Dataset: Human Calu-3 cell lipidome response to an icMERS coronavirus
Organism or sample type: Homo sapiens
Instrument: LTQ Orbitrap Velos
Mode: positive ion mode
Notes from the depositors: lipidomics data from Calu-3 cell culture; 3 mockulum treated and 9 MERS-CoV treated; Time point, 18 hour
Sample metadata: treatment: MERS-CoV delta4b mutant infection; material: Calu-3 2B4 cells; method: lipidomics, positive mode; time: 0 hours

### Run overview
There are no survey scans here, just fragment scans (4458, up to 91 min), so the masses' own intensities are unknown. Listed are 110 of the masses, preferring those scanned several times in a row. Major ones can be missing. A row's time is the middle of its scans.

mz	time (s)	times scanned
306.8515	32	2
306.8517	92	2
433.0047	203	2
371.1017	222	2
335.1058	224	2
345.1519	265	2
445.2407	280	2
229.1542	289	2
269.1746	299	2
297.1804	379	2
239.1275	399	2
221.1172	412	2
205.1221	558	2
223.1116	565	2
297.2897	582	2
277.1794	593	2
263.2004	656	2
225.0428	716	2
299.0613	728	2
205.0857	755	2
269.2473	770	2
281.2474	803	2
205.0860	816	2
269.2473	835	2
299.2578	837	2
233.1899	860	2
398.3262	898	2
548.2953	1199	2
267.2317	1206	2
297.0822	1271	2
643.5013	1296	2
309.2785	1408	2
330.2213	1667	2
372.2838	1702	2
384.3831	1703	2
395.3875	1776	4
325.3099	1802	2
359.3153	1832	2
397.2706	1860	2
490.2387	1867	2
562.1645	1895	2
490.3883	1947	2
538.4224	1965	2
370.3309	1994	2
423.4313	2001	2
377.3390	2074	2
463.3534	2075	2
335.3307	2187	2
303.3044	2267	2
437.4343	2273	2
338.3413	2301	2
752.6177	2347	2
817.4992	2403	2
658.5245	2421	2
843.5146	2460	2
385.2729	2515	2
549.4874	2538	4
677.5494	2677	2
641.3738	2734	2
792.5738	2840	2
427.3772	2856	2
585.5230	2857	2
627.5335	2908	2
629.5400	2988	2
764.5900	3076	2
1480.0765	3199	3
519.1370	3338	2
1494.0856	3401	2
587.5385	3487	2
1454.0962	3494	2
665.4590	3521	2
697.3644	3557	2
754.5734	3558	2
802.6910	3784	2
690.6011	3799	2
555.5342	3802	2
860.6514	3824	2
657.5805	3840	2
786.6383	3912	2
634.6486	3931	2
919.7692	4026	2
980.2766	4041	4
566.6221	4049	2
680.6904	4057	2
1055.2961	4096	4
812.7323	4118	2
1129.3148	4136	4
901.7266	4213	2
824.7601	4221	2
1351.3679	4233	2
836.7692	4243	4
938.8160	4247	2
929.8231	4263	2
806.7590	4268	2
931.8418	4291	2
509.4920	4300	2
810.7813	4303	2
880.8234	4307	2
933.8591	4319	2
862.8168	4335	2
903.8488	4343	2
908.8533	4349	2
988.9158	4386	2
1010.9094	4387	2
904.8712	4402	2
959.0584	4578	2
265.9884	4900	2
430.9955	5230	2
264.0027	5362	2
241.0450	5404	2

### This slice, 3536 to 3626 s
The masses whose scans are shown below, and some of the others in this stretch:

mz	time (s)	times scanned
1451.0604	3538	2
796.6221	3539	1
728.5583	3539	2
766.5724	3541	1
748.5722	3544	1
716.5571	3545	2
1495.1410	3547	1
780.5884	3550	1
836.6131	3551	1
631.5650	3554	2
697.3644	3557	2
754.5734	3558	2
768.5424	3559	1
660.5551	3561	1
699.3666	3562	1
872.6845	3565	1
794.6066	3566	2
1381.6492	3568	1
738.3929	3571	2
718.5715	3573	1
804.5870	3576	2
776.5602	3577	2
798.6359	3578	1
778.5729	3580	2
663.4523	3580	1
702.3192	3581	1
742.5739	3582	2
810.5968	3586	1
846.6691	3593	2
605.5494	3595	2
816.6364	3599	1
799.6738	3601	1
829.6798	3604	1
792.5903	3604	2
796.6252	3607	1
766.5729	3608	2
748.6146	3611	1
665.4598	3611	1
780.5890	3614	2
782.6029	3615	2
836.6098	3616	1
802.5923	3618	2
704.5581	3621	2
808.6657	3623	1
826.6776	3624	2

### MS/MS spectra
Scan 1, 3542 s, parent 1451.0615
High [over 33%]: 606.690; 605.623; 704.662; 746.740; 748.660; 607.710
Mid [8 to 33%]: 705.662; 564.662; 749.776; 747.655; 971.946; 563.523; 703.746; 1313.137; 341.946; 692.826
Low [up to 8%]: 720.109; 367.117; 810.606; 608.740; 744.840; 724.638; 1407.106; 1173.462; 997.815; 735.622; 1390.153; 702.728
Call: Ion formula probably C79H154NO17P2+. A better scan would help confirm this. Much of the strong signal is not assigned to this ion.

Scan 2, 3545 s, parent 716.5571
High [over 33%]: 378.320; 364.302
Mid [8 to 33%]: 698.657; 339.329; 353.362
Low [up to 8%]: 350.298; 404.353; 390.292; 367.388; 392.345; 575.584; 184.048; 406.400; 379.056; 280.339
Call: Composition C40H79NO7P+; not identified further. A better scan would help confirm this.

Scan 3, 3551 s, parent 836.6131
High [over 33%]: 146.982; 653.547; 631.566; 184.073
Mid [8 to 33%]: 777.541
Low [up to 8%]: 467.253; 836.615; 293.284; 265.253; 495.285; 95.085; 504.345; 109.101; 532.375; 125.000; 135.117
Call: Likely formula C46H88NO8P ([M+Na]+, ion C46H88NNaO8P+). Confidence 0.82. Class: Glycerophospholipids. A better scan would help confirm this.
Peak assignments:
m/z 146.982 C2H5NaO4P+
m/z 467.253 C23H41NaO6P+
m/z 777.541 C43H79NaO8P+ loss of C3H9N
m/z 836.615 C46H88NNaO8P+ precursor

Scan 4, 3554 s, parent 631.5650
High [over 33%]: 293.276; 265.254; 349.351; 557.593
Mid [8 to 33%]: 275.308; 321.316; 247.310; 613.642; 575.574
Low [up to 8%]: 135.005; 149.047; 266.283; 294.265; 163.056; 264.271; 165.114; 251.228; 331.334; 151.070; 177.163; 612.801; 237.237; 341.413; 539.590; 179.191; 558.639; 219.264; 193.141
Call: Ion formula probably C41H75O4+.

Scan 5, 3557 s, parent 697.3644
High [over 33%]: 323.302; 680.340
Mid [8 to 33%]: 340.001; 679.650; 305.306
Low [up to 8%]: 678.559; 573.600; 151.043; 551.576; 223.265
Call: Losses from the precursor: NH3 to 680.340. Formula candidates: C36H54N2NaO10+ 0.25. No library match.

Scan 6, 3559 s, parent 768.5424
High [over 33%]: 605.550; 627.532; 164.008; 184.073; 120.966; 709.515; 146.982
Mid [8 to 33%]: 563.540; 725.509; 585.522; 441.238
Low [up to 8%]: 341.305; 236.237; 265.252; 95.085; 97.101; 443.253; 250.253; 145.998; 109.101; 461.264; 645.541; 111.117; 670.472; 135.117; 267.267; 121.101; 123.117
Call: Fragments with one fitting formula: 97.101 C7H13+, 95.085 C7H11+. No confident formula. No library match.

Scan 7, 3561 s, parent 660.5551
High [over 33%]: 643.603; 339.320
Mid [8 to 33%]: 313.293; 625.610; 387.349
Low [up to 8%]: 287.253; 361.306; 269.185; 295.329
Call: Composition C41H74NO5+; not identified further. A better scan would help confirm this. Much of the strong signal is not assigned to this ion.

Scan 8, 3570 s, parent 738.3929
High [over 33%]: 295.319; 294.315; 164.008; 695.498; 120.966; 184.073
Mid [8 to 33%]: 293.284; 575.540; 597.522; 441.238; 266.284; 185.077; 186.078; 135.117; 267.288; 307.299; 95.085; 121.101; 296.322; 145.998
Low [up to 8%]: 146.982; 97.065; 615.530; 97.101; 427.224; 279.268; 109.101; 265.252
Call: Fragments with one fitting formula: 135.117 C10H15+, 121.101 C9H13+, 109.101 C8H13+, 97.101 C7H13+, 97.065 C6H9O+, 95.085 C7H11+. No confident formula. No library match.

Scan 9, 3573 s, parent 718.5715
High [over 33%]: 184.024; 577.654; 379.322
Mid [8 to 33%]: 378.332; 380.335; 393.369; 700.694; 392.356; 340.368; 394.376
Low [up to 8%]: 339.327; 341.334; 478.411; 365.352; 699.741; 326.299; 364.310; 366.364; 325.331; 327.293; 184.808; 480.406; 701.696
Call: Ion formula probably C40H81NO7P+. A better scan would help confirm this.

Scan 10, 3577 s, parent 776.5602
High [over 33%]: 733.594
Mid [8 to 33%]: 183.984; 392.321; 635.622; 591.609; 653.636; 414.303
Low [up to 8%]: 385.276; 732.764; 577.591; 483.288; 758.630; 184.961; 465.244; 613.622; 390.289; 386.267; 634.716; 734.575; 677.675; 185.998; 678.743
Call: Ion formula probably C45H79NO7P+. A better scan would help confirm this. Much of the strong signal is not assigned to this ion.

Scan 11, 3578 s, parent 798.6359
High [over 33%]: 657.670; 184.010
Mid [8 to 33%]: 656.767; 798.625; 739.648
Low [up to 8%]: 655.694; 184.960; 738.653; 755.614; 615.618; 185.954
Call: Ion formula probably C46H89NO7P+. A better scan would help confirm this.

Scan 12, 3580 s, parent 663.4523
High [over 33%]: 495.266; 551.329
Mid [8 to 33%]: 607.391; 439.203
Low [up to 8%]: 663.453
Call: Likely Tris(2,4-di-tert-butylphenyl)phosphate, CC(C)(C)c1ccc(OP(=O)(Oc2ccc(C(C)(C)C)cc2C(C)(C)C)Oc2ccc(C(C)(C)C)cc2C(C)(C)C)c(C(C)(C)C)c1 or a close isomer (C42H63O4P, [M+H]+). Confidence 0.75.
Possible structures for C42H63O4P [M+H]+ (probability):
Tris(2,4-di-tert-butylphenyl)phosphate, CC(C)(C)c1ccc(OP(=O)(Oc2ccc(C(C)(C)C)cc2C(C)(C)C)Oc2ccc(C(C)(C)C)cc2C(C)(C)C)c(C(C)(C)C)c1 (40%)
tris(3,5-ditert-butylphenyl) phosphate, CC(C)(C)c1cc(OP(=O)(Oc2cc(C(C)(C)C)cc(C(C)(C)C)c2)Oc2cc(C(C)(C)C)cc(C(C)(C)C)c2)cc(C(C)(C)C)c1 (4%)
none of these (56%)
Peak assignments:
m/z 439.203 C26H32O4P+
m/z 495.266 C30H40O4P+ loss of C12H24
m/z 551.329 C34H48O4P+ loss of C8H16
m/z 607.391 C38H56O4P+ loss of C4H8
m/z 663.453 C42H64O4P+ precursor

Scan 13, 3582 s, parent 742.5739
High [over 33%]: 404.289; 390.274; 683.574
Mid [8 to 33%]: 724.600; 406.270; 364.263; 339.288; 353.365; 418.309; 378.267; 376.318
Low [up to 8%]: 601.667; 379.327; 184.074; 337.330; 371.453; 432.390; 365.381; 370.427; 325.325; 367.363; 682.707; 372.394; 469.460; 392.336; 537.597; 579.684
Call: Ion formula probably C42H81NO7P+.

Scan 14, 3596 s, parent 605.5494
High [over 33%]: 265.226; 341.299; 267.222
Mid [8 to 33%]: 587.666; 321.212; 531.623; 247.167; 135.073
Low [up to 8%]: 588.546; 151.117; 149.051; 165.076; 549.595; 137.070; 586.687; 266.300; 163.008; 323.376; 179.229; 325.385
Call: Ion formula probably C39H73O4+. A better scan would help confirm this.

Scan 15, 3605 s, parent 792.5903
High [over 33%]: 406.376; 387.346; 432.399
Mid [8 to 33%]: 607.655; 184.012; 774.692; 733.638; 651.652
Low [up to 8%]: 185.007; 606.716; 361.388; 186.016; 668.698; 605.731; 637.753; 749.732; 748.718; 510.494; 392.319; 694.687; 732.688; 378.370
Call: Composition C46H83NO7P+; not identified further. A better scan would help confirm this.

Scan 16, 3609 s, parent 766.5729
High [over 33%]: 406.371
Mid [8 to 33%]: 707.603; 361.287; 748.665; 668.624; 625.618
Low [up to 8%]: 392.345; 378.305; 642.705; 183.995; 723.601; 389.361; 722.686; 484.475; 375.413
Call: Composition C44H81NO7P+; not identified further. Confidence 0.91. Class: Glycerophospholipids. A better scan would help confirm this.
Peak assignments:
m/z 361.287 C20H42O3P+

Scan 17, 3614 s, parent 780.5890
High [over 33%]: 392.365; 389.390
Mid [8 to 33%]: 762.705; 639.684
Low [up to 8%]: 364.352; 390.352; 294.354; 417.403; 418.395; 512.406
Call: Ion formula probably C45H83NO7P+. Confidence 0.71.

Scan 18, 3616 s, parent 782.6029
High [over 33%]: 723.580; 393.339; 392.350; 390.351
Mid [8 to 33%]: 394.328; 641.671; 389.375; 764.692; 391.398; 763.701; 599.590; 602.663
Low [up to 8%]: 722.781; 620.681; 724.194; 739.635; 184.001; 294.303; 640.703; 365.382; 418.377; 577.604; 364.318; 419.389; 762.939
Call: Ion formula probably C45H85NO7P+. A better scan would help confirm this.

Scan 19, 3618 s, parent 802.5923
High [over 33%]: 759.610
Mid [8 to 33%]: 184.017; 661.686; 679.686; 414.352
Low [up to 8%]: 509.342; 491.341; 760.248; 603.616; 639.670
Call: Ion formula probably C44H85NO9P+. A better scan would help confirm this. Much of the strong signal is not assigned to this ion.

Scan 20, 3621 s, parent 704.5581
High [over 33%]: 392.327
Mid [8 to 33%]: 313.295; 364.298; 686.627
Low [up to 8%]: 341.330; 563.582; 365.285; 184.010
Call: [M+H]+ of PE O-34:1, C39H78NO7P. A better scan would help confirm this. Confidence 0.93.
Peak assignments:
m/z 392.327 C21H47NO3P+

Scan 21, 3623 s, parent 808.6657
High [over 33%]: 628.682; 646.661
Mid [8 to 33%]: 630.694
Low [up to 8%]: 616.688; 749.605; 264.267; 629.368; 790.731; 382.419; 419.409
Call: Composition C48H90NO8+; not identified further. A better scan would help confirm this.

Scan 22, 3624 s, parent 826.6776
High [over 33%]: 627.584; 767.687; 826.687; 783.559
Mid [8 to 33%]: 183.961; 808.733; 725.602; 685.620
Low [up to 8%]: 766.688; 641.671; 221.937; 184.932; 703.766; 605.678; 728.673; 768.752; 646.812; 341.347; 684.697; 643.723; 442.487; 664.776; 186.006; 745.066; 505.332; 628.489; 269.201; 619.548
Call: Ion formula probably C48H92NO9+. A better scan would help confirm this.

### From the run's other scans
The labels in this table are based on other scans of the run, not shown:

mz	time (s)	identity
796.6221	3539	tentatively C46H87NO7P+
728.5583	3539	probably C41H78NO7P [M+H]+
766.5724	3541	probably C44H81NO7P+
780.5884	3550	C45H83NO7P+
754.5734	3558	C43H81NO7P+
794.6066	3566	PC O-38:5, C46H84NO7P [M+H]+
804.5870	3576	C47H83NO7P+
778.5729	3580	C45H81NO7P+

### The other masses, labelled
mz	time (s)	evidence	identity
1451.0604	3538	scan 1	tentatively C79H154NO17P2+ (the spectrum may be mixed)
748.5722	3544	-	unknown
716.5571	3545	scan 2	probably C40H79NO7P+
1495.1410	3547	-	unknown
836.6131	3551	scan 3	probably C46H88NO8P [M+Na]+
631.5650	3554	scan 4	tentatively C41H75O4+
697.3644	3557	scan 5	unknown
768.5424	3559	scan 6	unknown
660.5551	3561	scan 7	probably C41H74NO5+ (the spectrum may be mixed)
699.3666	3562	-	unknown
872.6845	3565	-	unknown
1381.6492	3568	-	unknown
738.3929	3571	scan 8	unknown
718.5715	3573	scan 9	tentatively C40H81NO7P+
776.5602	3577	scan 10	tentatively C45H79NO7P+ (the spectrum may be mixed)
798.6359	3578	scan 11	tentatively C46H89NO7P+
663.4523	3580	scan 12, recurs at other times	likely Tris(2,4-di-tert-butylphenyl)phosphate or an isomer, C42H63O4P [M+H]+, usually a lab contaminant (perhaps background, or a peak's tail)
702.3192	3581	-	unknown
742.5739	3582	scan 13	tentatively C42H81NO7P+
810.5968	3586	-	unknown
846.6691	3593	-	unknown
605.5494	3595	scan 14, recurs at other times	tentatively C39H73O4+ (perhaps background, or a peak's tail)
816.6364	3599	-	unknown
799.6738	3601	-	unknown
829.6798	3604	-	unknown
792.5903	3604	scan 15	probably C46H83NO7P+
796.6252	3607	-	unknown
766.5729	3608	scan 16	probably C44H81NO7P+
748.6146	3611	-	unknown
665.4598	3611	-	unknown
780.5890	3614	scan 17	tentatively C45H83NO7P+
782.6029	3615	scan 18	tentatively C45H85NO7P+
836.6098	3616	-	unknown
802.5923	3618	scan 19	tentatively C44H85NO9P+ (the spectrum may be mixed)
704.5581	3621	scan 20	likely PE O-34:1, C39H78NO7P [M+H]+
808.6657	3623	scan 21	probably C48H90NO8+
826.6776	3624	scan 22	tentatively C48H92NO9+